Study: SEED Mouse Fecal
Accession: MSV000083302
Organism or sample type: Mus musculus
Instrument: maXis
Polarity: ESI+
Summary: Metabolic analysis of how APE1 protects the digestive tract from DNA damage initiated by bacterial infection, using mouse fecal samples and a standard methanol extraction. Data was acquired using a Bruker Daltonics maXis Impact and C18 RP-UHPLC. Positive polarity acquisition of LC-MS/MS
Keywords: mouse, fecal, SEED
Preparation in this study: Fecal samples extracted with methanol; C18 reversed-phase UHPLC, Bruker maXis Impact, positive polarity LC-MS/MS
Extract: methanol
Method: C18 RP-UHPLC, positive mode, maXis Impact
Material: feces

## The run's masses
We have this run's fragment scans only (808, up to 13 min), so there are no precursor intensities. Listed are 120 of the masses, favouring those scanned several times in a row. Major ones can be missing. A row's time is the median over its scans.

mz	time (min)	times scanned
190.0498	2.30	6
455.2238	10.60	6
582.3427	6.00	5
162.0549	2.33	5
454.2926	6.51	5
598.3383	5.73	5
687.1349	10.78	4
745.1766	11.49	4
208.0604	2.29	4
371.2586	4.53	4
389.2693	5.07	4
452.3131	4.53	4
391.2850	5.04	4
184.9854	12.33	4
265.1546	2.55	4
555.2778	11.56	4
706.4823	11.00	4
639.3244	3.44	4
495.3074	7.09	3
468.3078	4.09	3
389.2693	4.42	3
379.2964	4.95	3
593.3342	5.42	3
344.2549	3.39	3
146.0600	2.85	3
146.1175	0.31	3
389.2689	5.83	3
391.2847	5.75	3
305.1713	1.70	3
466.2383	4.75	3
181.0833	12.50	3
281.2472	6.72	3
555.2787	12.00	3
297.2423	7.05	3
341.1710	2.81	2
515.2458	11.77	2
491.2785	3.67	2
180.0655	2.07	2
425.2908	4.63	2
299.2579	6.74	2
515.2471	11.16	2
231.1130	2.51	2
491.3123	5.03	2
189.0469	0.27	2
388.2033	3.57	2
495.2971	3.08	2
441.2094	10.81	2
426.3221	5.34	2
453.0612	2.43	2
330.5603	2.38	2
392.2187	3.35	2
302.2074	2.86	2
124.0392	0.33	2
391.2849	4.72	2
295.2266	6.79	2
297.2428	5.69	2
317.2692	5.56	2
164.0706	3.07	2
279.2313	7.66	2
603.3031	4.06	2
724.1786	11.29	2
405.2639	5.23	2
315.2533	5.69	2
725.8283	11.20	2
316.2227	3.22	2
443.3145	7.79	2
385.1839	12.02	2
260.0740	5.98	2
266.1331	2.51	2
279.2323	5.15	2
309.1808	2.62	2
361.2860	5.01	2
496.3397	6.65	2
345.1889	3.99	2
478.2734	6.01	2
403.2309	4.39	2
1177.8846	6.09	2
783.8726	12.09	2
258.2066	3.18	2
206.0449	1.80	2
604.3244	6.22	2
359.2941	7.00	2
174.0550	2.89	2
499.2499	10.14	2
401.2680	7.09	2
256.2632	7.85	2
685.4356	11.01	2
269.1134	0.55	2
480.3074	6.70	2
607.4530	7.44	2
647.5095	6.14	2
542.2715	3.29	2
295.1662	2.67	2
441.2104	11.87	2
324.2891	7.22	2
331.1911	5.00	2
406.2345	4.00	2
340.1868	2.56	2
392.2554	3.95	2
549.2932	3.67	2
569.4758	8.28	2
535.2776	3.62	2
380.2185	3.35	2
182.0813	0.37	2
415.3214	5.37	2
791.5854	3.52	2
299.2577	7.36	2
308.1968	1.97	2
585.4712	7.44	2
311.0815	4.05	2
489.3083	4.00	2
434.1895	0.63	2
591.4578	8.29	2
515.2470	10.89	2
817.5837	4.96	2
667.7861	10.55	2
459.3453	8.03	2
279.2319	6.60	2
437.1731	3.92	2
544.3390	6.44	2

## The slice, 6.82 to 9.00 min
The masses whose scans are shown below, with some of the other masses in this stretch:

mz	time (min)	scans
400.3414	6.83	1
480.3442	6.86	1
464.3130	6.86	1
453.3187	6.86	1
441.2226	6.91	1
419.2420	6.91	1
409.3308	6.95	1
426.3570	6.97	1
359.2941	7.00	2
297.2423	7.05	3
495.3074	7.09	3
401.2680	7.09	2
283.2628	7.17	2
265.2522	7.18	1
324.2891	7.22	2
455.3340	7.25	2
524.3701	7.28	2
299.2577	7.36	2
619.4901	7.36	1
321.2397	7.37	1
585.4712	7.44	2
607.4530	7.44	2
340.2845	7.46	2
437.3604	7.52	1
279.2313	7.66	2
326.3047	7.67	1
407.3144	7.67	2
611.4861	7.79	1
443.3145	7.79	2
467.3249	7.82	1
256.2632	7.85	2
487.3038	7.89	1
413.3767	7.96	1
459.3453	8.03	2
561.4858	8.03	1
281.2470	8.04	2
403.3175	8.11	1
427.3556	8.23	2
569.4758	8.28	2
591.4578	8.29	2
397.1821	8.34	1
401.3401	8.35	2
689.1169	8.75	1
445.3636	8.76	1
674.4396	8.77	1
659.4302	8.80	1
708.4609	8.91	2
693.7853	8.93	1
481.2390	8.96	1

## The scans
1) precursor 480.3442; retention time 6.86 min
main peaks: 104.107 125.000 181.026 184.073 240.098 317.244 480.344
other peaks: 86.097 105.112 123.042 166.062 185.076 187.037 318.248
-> Ion C24H51NO6P+, likely [M+H]+ of C24H50NO6P; structure open. Confidence 0.96.
Assigned peaks: 86.097 C5H12N+; 104.107 C5H14NO+; 125.000 C2H6O4P+; 166.062 C5H13NO3P+; 181.026 C5H10O5P+; 184.073 C5H15NO4P+; 187.037 C4H12O6P+; 480.344 C24H51NO6P+ precursor

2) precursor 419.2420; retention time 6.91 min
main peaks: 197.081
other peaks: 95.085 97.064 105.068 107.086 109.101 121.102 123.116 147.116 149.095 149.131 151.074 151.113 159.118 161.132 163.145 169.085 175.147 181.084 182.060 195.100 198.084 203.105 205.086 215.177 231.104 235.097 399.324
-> Composition C24H35O6+; not identified further. Confidence 0.99.
Assigned peaks: 95.085 C7H11+; 97.064 C6H9O+; 107.086 C8H11+; 109.101 C8H13+; 121.102 C9H13+; 123.116 C9H15+; 147.116 C11H15+; 149.095 C10H13O+; 151.113 C10H15O+; 161.132 C12H17+; 169.085 C9H13O3+; 197.081 C10H13O4+; 205.086 C12H13O3+; 235.097 C13H15O4+ loss of C11H20O2

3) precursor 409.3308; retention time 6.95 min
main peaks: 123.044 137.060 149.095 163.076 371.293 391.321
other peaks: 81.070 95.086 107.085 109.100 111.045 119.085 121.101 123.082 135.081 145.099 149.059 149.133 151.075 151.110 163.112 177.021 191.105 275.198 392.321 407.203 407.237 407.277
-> Composition C25H45O4+; not identified further. Confidence 0.94.
Assigned peaks: 81.070 C6H9+; 95.086 C7H11+; 107.085 C8H11+; 119.085 C9H11+; 121.101 C9H13+; 123.044 C7H7O2+; 135.081 C9H11O+; 137.060 C8H9O2+; 149.095 C10H13O+; 149.133 C11H17+; 151.075 C9H11O2+; 163.076 C10H11O2+; 163.112 C11H15O+; 391.321 C25H43O3+ loss of H2O

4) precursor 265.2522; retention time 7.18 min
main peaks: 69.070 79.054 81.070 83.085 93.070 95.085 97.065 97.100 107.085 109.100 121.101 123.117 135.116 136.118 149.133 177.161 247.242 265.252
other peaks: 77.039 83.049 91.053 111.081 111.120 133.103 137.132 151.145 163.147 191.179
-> Composition C18H33O+; not identified further. Confidence 1.00.
Assigned peaks: 69.070 C5H9+ loss of C13H24O; 77.039 C6H5+; 79.054 C6H7+ loss of C12H26O; 81.070 C6H9+ loss of C12H24O; 83.049 C5H7O+ loss of C13H26; 83.085 C6H11+ loss of C12H22O; 93.070 C7H9+ loss of C11H24O; 95.085 C7H11+ loss of C11H22O; 97.065 C6H9O+ loss of C12H24; 107.085 C8H11+ loss of C10H22O; 109.100 C8H13+ loss of C10H20O; 111.081 C7H11O+ loss of C11H22; 121.101 C9H13+ loss of C9H20O; 123.117 C9H15+ loss of C9H18O; 137.132 C10H17+ loss of C8H16O; 149.133 C11H17+ loss of C7H16O; 163.147 C12H19+ loss of C6H14O; 191.179 C14H23+ loss of C4H10O; 247.242 C18H31+ loss of H2O; 265.252 C18H33O+ precursor

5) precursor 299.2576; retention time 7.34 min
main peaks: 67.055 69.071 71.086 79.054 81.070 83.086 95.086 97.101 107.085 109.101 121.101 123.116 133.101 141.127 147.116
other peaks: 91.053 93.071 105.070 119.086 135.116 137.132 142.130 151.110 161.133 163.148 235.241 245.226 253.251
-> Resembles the [M+H]+ spectrum of Neodihydroprotolichesterinic acid (CC1C(=O)OC(CCCCCCCCCC(C)(C)C)C1C(=O)O, m/z 327.2530); the precursor differs by -CO. So [M+H]+ of C18H34O3. The formula is firmer than the structure.
Assigned peaks: 67.055 C5H7+; 69.071 C5H9+; 71.086 C5H11+; 79.054 C6H7+; 81.070 C6H9+; 83.086 C6H11+; 91.053 C7H7+; 95.086 C7H11+; 97.101 C7H13+; 105.070 C8H9+; 107.085 C8H11+; 109.101 C8H13+ loss of C10H22O3; 119.086 C9H11+; 121.101 C9H13+; 123.116 C9H15+ loss of C9H20O3; 133.101 C10H13+; 135.116 C10H15+; 137.132 C10H17+ loss of C8H18O3; 147.116 C11H15+; 161.133 C12H17+; 163.148 C12H19+; 235.241 C17H31+ loss of CH2O2 + H2O; 245.226 C18H29+ loss of 3 H2O

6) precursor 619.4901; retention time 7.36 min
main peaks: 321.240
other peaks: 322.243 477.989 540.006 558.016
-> Appears at about the same time as scan 5, and the two masses fit one molecule, C18H34O3, as [M+H]+ there and [2M+Na]+ here. That would make the ion C36H68NaO6+.
Assigned peaks: 321.240 C18H34NaO3+

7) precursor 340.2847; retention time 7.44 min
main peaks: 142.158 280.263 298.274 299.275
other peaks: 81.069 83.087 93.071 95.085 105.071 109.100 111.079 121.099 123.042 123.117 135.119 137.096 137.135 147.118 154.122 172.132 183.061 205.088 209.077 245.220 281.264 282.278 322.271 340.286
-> Ion C20H38NO3+, likely [M+H]+ of C20H37NO3; structure open. Confidence 0.75.
Assigned peaks: 93.071 C7H9+; 95.085 C7H11+; 105.071 C8H9+; 123.117 C9H15+; 137.096 C9H13O+; 147.118 C11H15+; 154.122 C9H16NO+ loss of C11H22O2; 280.263 C18H34NO+ loss of C2H4O2; 282.278 C18H36NO+ loss of C2H2O2; 298.274 C18H36NO2+ loss of C2H2O; 340.286 C20H38NO3+ precursor

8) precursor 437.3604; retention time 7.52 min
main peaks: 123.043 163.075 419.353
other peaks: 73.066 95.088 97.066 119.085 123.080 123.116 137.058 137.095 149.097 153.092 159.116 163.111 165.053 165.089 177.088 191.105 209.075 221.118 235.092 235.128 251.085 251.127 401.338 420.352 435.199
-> By mass alone: 159.116 C12H15+, 153.092 C9H13O2+, 123.116 C9H15+, 119.085 C9H11+.

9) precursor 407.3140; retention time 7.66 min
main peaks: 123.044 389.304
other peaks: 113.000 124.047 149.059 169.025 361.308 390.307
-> Ion C25H43O4+, likely [M+H]+ of C25H42O4; structure open. Confidence 0.95.
Assigned peaks: 123.044 C7H7O2+; 149.059 C9H9O2+; 361.308 C24H41O2+ loss of CH2O2; 389.304 C25H41O3+ loss of H2O
Structure candidates for C25H42O4 [M+H]+, most likely first: O=C(O)CCCCCCCCCCCCCCCCCCc1cc(O)cc(O)c1 (in silico): 0.11; none of these: 0.89

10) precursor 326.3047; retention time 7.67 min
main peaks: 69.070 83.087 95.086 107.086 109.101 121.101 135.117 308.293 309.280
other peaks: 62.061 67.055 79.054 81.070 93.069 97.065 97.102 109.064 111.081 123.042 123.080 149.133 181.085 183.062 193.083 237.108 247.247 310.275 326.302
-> [M+H]+ of NAE 18:1, C20H39NO2. Confidence 0.92.
Assigned peaks: 67.055 C5H7+; 69.070 C5H9+; 79.054 C6H7+; 81.070 C6H9+; 93.069 C7H9+; 95.086 C7H11+; 97.065 C6H9O+; 97.102 C7H13+; 107.086 C8H11+; 109.101 C8H13+; 111.081 C7H11O+; 121.101 C9H13+; 123.080 C8H11O+; 135.117 C10H15+; 149.133 C11H17+; 308.293 C20H38NO+ loss of H2O; 309.280 C20H37O2+ loss of NH3; 310.275 C19H36NO2+ loss of CH4; 326.302 C20H40NO2+ precursor

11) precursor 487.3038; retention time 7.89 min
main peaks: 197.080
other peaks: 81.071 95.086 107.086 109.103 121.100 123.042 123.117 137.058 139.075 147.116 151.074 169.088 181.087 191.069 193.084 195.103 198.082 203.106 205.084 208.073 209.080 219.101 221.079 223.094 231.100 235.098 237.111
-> Composition C29H43O6+; not identified further. Confidence 1.00.
Assigned peaks: 81.071 C6H9+; 95.086 C7H11+; 107.086 C8H11+; 123.117 C9H15+; 139.075 C8H11O2+; 147.116 C11H15+; 181.087 C10H13O3+; 197.080 C10H13O4+; 203.106 C13H15O2+; 219.101 C13H15O3+; 235.098 C13H15O4+; 237.111 C13H17O4+

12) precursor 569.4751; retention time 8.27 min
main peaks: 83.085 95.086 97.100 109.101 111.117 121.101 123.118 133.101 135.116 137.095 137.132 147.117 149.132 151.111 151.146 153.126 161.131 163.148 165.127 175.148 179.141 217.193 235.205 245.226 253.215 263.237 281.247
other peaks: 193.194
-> Ion formula probably C34H65O6+. Another ion of the same compound would help confirm this. Confidence 0.53.
Assigned peaks: 83.085 C6H11+; 95.086 C7H11+; 97.100 C7H13+; 109.101 C8H13+; 111.117 C8H15+; 121.101 C9H13+; 123.118 C9H15+; 133.101 C10H13+; 135.116 C10H15+; 137.132 C10H17+; 147.117 C11H15+; 149.132 C11H17+; 151.111 C10H15O+; 163.148 C12H19+; 165.127 C11H17O+; 175.148 C13H19+; 193.194 C14H25+; 235.205 C16H27O+; 245.226 C18H29+; 253.215 C16H29O2+; 263.237 C18H31O+; 281.247 C18H33O2+

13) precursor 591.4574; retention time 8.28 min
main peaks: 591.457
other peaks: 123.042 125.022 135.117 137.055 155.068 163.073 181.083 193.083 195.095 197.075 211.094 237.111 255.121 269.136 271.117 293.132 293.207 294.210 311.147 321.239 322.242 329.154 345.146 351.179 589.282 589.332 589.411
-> Ion formula probably C34H64NaO6+. This scan alone may not settle the call.

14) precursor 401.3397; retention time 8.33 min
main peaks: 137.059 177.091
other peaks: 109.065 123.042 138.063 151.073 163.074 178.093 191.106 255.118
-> Composition C27H45O2+; not identified further. Confidence 0.99.
Assigned peaks: 109.065 C7H9O+; 137.059 C8H9O2+; 177.091 C11H13O2+; 191.106 C12H15O2+

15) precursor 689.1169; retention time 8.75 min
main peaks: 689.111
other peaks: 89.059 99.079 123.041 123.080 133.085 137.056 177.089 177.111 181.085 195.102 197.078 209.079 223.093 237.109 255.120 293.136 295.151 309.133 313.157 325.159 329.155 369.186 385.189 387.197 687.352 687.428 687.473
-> By mass alone: 89.059 C4H9O2+. Possible markers: 89.059 (polyethylene glycol unit).

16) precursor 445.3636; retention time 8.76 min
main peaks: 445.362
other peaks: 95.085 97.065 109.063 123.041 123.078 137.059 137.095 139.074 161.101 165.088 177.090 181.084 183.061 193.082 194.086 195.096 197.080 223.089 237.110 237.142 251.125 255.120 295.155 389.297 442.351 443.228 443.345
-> By mass alone: 95.085 C7H11+.

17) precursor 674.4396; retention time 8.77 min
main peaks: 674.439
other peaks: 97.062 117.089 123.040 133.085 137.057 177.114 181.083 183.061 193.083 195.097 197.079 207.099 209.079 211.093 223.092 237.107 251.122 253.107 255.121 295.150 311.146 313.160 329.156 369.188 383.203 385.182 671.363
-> Not annotated.

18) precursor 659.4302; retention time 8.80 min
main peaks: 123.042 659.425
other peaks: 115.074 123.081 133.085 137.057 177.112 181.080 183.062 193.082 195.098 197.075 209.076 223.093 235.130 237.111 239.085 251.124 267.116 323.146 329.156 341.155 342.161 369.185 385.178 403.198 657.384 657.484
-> By mass alone: 123.081 C8H11O+.

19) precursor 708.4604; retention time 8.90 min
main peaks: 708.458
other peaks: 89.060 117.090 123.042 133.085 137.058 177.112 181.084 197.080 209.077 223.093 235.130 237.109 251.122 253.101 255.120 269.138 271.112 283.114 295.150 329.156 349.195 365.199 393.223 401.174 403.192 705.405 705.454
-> By mass alone: 89.060 C4H9O2+. Possible markers: 89.060 (polyethylene glycol unit).

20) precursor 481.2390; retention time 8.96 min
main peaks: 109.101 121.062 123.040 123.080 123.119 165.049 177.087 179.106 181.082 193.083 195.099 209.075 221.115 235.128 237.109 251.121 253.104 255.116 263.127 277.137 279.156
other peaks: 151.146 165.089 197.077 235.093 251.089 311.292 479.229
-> By mass alone: 109.101 C8H13+.

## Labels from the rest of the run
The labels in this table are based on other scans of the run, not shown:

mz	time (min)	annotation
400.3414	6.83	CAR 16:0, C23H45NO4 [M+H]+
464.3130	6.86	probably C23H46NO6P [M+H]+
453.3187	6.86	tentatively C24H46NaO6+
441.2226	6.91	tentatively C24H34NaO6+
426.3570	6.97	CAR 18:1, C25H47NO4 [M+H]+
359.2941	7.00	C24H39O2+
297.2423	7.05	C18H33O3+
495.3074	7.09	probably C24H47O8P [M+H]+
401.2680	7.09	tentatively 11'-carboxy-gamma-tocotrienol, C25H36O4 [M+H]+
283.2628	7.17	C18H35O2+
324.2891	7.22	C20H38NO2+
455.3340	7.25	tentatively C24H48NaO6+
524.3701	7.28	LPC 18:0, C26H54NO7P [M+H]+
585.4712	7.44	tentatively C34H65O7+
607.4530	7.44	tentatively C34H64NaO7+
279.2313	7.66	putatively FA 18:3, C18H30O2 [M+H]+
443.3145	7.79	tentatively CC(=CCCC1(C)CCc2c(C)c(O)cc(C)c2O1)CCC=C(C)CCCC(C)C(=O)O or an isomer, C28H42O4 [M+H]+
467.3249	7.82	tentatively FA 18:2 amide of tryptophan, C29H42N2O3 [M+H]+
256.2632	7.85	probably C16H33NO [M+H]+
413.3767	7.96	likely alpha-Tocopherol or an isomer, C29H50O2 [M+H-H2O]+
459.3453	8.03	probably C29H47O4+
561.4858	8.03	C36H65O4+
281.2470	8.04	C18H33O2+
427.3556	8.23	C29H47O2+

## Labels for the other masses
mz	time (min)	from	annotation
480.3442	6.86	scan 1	probably C24H50NO6P [M+H]+
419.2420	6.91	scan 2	C24H35O6+
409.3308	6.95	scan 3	C25H45O4+
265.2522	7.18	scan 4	C18H33O+
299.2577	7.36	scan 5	probably C18H34O3 [M+H]+
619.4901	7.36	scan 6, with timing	probably [2M+Na]+ of the molecule that gives 299.2577 (C18H34O3)
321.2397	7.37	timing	probably [M+Na]+ of the molecule that gives 299.2577 (C18H34O3)
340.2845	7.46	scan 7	probably C20H37NO3 [M+H]+
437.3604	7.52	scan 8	unknown
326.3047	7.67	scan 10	NAE 18:1, C20H39NO2 [M+H]+
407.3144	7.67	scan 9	probably C25H42O4 [M+H]+
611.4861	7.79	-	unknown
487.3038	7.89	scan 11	C29H43O6+
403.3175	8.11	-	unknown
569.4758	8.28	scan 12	tentatively C34H65O6+
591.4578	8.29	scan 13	tentatively C34H64NaO6+
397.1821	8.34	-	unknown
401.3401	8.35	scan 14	C27H45O2+
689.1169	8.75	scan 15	unknown
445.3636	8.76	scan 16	unknown
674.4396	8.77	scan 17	unknown
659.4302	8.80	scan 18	unknown
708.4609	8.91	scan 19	unknown
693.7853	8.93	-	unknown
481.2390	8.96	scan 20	unknown

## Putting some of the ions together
- At 7.36 min, 3 masses probably come from one molecule, C18H34O3: 299.2577 [M+H]+, 321.2397 [M+Na]+ and 619.4901 [2M+Na]+.